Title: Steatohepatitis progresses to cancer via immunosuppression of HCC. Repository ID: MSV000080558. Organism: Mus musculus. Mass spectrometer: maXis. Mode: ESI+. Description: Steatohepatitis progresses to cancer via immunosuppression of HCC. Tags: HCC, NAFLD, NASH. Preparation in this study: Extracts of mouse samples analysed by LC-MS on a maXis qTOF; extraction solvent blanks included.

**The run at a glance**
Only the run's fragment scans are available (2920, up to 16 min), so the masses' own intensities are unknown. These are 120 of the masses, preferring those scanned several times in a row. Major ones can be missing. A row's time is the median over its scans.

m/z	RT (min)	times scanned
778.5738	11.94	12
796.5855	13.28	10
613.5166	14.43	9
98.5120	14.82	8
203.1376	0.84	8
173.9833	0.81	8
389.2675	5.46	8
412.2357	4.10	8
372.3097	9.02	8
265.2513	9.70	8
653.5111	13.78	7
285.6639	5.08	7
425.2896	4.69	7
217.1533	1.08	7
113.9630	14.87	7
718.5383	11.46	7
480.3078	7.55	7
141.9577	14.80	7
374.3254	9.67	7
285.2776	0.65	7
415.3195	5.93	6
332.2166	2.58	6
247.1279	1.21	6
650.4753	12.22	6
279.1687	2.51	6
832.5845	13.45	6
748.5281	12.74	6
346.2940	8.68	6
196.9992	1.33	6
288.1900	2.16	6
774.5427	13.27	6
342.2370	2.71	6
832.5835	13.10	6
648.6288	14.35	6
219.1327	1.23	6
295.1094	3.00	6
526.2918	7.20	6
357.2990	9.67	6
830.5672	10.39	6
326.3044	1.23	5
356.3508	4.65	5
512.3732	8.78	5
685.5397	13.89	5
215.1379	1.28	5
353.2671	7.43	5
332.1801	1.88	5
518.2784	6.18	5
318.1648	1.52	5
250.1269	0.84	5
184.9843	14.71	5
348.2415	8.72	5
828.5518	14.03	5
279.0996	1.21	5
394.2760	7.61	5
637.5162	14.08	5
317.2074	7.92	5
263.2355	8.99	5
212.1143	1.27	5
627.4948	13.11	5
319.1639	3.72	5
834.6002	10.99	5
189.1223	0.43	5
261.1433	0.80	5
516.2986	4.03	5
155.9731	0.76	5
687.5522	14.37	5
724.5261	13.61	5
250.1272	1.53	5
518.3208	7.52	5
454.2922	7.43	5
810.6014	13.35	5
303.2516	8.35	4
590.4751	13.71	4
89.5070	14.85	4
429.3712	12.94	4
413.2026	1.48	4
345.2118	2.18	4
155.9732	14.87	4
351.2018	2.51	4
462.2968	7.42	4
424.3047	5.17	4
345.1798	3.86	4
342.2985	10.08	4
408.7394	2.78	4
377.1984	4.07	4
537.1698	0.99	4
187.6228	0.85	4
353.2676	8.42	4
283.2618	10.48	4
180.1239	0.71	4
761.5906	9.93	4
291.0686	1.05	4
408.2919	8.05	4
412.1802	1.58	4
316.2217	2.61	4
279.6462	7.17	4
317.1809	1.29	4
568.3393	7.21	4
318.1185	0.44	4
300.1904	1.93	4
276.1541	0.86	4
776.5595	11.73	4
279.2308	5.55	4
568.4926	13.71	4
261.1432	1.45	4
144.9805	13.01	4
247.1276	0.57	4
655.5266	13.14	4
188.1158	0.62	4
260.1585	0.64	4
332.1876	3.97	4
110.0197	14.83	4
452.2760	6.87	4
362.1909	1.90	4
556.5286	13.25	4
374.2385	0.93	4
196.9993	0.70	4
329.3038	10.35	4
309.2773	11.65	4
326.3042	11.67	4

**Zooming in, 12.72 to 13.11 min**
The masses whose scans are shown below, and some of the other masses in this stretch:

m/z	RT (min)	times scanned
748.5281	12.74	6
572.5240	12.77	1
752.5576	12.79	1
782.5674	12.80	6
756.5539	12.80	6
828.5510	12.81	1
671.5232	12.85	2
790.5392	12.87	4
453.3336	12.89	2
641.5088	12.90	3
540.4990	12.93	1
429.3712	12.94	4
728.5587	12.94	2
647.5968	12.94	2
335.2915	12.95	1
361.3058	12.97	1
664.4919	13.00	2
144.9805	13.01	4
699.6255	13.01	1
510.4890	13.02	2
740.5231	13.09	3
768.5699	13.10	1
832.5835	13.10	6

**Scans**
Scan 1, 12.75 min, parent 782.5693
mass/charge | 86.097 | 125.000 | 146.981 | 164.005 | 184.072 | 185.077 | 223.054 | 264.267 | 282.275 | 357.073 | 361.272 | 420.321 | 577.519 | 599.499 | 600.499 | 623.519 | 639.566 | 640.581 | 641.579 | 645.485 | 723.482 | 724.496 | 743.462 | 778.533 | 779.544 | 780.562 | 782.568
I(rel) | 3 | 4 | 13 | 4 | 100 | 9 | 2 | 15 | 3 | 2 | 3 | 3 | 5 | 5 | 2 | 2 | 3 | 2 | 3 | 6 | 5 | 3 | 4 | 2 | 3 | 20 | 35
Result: Tentatively the lipid PC 36:4 (C44H80NO8P, [M+H]+). This scan alone may not settle the call.
Peaks:
184.072 C5H15NO4P+
264.267 C18H34N+
577.519 C37H69O4+
599.499 C39H67O4+ (loss of C5H14NO4P)
782.568 C44H81NO8P+ (precursor)

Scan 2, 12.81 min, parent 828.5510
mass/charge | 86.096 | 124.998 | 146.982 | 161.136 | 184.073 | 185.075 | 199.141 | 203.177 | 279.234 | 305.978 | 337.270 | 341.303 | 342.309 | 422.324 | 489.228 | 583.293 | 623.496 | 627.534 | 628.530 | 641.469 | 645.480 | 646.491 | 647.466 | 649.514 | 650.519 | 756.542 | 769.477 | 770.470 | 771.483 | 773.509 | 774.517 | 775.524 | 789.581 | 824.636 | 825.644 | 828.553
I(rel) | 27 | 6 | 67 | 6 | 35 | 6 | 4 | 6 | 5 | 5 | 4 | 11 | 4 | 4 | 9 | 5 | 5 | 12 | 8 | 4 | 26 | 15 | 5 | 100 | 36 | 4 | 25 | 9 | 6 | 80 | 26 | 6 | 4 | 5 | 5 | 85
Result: Tentative composition C46H80NNaO8P+.
Peaks:
86.096 C5H12N+
146.982 C2H5NaO4P+
341.303 C21H41O3+
769.477 C43H71NaO8P+ (loss of C3H9N)
770.470 C42H70NNaO8P+ (loss of C4H10)
828.553 C46H80NNaO8P+ (precursor)

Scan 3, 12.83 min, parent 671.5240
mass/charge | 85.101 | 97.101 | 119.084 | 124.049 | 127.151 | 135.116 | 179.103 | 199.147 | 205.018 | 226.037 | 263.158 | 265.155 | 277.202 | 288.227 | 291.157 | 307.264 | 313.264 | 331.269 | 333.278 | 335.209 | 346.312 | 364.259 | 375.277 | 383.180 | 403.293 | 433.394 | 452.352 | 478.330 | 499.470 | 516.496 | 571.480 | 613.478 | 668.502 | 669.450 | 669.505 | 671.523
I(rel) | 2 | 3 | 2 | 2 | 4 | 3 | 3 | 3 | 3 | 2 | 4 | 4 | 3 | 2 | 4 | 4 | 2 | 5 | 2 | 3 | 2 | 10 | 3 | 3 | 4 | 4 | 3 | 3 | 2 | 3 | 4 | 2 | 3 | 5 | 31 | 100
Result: Low-mass fragments fit 97.101 C7H13+, 85.101 C6H13+.

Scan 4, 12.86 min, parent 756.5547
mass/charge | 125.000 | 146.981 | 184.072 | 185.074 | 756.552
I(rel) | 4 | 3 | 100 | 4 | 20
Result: C42H79NO8P+; most likely C42H78NO8P as [M+H]+. No structure assigned. Likely class: Glycerophospholipids.
Peaks:
184.072 C5H15NO4P+
756.552 C42H79NO8P+ (precursor)

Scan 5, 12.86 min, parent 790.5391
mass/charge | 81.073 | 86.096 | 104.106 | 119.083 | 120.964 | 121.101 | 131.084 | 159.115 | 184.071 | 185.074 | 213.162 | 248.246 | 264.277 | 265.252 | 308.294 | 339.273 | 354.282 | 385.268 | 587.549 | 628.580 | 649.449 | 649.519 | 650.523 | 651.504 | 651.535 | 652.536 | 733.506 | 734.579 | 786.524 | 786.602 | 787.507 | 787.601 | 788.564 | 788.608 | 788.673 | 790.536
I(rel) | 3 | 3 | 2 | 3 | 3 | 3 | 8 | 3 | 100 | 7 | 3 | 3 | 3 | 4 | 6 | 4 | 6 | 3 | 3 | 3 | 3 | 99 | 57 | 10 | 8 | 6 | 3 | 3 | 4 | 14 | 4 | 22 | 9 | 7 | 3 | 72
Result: Composition C45H77NO8P+; not identified further. Likely class: Glycerophospholipids.
Peaks:
131.084 C10H11+
184.071 C5H15NO4P+
265.252 C18H33O+
308.294 C20H38NO+
649.519 C43H69O4+ (loss of C2H8NO4P)
650.523 C39H73NO4P+ (loss of C6H4O4)
651.535 C43H71O4+ (loss of C2H6NO4P)
790.536 C45H77NO8P+ (precursor)

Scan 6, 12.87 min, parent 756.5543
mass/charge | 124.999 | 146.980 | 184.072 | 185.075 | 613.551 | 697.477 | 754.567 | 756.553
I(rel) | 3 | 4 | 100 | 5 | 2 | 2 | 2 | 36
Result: C42H79NO8P+; most likely C42H78NO8P as [M+H]+. No structure assigned.
Peaks:
184.072 C5H15NO4P+
756.553 C42H79NO8P+ (precursor)

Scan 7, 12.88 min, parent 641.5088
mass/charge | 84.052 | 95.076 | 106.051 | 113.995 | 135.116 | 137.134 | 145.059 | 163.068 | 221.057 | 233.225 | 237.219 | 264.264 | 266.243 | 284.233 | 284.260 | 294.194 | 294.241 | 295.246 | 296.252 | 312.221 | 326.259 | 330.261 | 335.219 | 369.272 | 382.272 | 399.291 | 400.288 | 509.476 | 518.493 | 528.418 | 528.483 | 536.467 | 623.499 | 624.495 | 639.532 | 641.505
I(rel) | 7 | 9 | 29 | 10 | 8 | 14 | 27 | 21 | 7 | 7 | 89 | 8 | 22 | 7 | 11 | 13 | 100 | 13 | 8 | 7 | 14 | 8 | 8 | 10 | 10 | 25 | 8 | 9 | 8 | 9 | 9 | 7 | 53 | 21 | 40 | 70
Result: C36H69N2O7+; most likely C36H68N2O7 as [M+H]+. No structure assigned. Likely class: Carboxylic acids and derivatives.
Chance of each structure for C36H68N2O7 [M+H]+:
0.20 CC(C)CCCCCCCCCCCC(=O)OC(CCCCCCCCCCC(C)C)CC(=O)NCC(=O)NC(CO)C(=O)O
0.19 NAGlySer 15:0/16:0, CCCCCCCCCCCCCCC(=O)OC(CCCCCCCC)CCCCCCC(=O)NCC(=O)NC(CO)C(=O)O
0.14 Topostin D (D640), CCCCCCCCCCCCCC(CC(=O)NCC(=O)NC(CO)C(=O)O)OC(=O)CCCCCCCCCCCC(C)C
0.47 something else
Peaks:
106.051 C3H8NO3+
135.116 C10H15+
145.059 C5H9N2O3+
221.057 C15H9O2+
233.225 C17H29+
237.219 C16H29O+
294.241 C18H32NO2+
330.261 C18H36NO4+
369.272 C20H37N2O4+
518.493 C34H64NO2+ (loss of C2H5NO5)
536.467 C33H62NO4+ (loss of C3H7NO3)
623.499 C36H67N2O6+ (loss of H2O)
641.505 C36H69N2O7+ (precursor)

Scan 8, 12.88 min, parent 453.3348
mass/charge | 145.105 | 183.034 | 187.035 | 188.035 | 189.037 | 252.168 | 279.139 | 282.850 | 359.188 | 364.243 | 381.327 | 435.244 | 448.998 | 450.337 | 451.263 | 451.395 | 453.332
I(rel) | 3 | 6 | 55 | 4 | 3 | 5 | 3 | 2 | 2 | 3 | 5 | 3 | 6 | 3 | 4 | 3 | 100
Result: Tentative composition C30H45O3+. This scan alone may not settle the call.

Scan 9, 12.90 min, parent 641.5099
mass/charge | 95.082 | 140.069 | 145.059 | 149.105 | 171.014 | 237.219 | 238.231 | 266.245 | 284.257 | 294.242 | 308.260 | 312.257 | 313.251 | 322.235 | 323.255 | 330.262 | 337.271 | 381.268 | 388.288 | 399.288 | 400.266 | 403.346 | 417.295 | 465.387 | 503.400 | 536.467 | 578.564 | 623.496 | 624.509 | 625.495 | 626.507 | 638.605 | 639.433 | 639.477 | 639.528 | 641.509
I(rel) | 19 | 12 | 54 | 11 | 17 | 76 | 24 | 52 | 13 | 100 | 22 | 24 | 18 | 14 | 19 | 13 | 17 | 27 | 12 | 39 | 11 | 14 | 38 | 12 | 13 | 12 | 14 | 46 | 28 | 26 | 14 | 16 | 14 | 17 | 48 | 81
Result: C36H69N2O7+; most likely C36H68N2O7 as [M+H]+. No structure assigned. Likely class: Carboxylic acids and derivatives.
Chance of each structure for C36H68N2O7 [M+H]+:
0.29 NAGlySer 15:0/16:0, CCCCCCCCCCCCCCC(=O)OC(CCCCCCCC)CCCCCCC(=O)NCC(=O)NC(CO)C(=O)O
0.24 CC(C)CCCCCCCCCCCC(=O)OC(CCCCCCCCCCC(C)C)CC(=O)NCC(=O)NC(CO)C(=O)O
0.10 Topostin D (D640), CCCCCCCCCCCCCC(CC(=O)NCC(=O)NC(CO)C(=O)O)OC(=O)CCCCCCCCCCCC(C)C
0.37 something else
Peaks:
140.069 C7H10NO2+
145.059 C5H9N2O3+
237.219 C16H29O+
266.245 C17H32NO+
284.257 C17H34NO2+
294.242 C18H32NO2+
313.251 C22H33O+
322.235 C19H32NO3+
330.262 C18H36NO4+
400.266 C21H38NO6+
417.295 C21H41N2O6+
503.400 C27H55N2O6+ (loss of C9H14O)
536.467 C33H62NO4+ (loss of C3H7NO3)
623.496 C36H67N2O6+ (loss of H2O)
641.509 C36H69N2O7+ (precursor)

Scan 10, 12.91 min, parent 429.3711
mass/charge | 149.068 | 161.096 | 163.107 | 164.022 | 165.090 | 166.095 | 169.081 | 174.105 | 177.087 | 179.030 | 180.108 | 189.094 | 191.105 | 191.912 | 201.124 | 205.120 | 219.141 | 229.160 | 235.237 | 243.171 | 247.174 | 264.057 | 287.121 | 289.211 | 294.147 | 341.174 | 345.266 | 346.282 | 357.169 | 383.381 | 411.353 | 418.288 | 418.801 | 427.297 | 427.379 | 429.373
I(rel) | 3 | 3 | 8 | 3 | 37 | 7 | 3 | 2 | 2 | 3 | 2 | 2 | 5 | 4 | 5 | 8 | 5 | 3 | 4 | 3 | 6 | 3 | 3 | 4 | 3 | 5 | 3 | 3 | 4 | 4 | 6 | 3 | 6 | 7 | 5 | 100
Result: Tentative composition C29H49O2+.

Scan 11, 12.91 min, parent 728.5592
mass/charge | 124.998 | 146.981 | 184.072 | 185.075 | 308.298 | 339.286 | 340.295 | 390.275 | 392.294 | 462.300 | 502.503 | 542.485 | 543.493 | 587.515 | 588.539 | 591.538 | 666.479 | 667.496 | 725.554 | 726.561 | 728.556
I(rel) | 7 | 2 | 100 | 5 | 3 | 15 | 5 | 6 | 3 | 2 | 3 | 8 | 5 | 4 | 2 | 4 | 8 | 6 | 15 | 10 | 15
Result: C41H79NO7P+; most likely C41H78NO7P as [M+H]+. No structure assigned. Likely class: Glycerophospholipids.
Peaks:
124.998 C2H6O4P+
184.072 C5H15NO4P+
339.286 C21H39O3+
666.479 C38H69NO6P+
728.556 C41H79NO7P+ (precursor)

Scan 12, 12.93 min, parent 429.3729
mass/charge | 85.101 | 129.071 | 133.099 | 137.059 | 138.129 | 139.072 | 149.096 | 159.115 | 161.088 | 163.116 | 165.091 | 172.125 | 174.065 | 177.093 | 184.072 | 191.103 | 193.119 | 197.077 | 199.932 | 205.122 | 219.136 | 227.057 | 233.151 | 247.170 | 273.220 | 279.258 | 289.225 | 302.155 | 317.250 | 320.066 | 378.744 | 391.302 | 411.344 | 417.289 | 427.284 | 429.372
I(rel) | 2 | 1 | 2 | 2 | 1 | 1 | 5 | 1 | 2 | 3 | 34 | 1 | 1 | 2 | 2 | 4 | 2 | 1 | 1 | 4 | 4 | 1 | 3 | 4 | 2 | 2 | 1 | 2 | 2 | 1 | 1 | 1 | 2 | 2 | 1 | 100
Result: Composition C29H49O2+; not identified further.
Peaks:
85.101 C6H13+
133.099 C10H13+
137.059 C8H9O2+
149.096 C10H13O+
159.115 C12H15+
165.091 C10H13O2+
205.122 C13H17O2+
219.136 C14H19O2+
233.151 C15H21O2+ (loss of C14H28)
247.170 C16H23O2+ (loss of C13H26)
273.220 C19H29O+ (loss of C10H20O)
429.372 C29H49O2+ (precursor)

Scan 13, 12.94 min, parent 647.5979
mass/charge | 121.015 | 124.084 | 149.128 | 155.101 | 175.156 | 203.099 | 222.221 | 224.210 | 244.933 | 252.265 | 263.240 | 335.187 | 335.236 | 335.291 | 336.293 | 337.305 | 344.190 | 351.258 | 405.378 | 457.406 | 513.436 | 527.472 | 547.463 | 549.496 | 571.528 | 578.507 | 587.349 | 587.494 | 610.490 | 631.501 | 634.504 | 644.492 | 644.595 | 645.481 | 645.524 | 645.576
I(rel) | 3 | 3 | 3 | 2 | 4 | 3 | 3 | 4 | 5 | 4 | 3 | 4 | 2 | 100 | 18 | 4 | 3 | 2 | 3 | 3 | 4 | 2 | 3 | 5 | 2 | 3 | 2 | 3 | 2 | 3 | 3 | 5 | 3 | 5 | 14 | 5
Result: Tentative composition C40H80NaO4+. This ion alone may not settle the call.
Peaks:
337.305 C20H42NaO2+

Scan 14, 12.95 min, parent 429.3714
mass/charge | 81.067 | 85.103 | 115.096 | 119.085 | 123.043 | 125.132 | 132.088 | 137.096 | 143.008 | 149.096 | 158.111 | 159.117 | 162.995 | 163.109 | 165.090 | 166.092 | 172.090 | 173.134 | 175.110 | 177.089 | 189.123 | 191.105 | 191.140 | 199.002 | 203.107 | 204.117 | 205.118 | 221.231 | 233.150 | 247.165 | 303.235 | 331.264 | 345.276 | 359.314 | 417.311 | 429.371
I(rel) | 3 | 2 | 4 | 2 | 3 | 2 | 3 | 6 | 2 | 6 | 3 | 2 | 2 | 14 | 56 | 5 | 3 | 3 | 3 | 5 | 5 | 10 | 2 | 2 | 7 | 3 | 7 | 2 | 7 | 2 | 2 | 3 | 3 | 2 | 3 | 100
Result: Composition C29H49O2+; not identified further.
Peaks:
119.085 C9H11+
123.043 C7H7O2+
125.132 C9H17+
137.096 C9H13O+
149.096 C10H13O+
159.117 C12H15+
165.090 C10H13O2+
175.110 C12H15O+
177.089 C11H13O2+
191.105 C12H15O2+
203.107 C13H15O2+
233.150 C15H21O2+ (loss of C14H28)
331.264 C22H35O2+ (loss of C7H14)
345.276 C23H37O2+ (loss of C6H12)
429.371 C29H49O2+ (precursor)

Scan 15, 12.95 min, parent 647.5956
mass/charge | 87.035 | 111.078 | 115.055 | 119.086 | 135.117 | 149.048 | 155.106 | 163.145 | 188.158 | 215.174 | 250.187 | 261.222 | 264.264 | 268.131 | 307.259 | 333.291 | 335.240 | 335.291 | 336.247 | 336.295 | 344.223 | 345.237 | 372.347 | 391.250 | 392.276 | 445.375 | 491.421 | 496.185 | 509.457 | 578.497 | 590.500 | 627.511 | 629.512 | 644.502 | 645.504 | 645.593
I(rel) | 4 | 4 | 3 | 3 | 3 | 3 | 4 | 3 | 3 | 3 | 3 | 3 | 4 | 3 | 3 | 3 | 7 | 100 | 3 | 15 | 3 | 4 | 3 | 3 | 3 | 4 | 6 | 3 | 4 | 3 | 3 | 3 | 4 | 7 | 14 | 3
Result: Tentative composition C40H80NaO4+. Likely class: Fatty Acyls. This ion alone may not settle the call.
Peaks:
111.078 C5H12NaO+

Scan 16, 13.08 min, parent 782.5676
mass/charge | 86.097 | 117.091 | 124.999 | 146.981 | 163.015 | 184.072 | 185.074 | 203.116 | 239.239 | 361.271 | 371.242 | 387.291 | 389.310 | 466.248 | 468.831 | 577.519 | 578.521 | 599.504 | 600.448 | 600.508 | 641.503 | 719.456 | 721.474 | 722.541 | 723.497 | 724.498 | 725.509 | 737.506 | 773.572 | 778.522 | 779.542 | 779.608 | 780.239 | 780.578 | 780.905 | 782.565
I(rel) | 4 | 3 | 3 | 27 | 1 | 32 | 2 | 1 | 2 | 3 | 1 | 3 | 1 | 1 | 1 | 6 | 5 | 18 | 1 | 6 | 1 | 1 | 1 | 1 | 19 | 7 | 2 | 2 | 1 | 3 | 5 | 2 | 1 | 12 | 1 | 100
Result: Composition C42H82NNaO8P+; not identified further. Likely class: Glycerophospholipids.
Peaks:
86.097 C5H12N+
117.091 C6H13O2+
146.981 C2H5NaO4P+
722.541 C40H78NNaO6P+ (loss of C2H4O2)
723.497 C39H73NaO8P+ (loss of C3H9N)
725.509 C39H75NaO8P+ (loss of C3H7N)
737.506 C40H75NaO8P+ (loss of C2H7N)
782.565 C42H82NNaO8P+ (precursor)

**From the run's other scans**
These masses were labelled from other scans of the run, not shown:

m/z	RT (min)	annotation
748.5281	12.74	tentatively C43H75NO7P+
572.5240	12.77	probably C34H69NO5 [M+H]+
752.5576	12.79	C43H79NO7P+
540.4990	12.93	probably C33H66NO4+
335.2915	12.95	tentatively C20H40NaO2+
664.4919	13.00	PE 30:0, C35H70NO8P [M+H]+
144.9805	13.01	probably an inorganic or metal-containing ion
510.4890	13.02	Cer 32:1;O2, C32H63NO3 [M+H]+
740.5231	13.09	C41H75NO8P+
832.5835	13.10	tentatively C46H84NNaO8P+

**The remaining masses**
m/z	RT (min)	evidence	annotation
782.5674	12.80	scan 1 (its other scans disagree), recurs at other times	tentatively PC 36:4, C44H80NO8P [M+H]+ (perhaps background, or a peak's tail)
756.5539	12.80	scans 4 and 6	probably C42H78NO8P [M+H]+
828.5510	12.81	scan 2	tentatively C46H80NNaO8P+
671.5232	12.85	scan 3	not assigned
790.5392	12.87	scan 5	C45H77NO8P+
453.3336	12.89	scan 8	tentatively C30H45O3+
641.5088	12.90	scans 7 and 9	probably C36H68N2O7 [M+H]+
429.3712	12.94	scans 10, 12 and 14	tentatively C29H49O2+
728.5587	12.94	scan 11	probably C41H78NO7P [M+H]+
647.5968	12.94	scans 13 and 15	tentatively C40H80NaO4+
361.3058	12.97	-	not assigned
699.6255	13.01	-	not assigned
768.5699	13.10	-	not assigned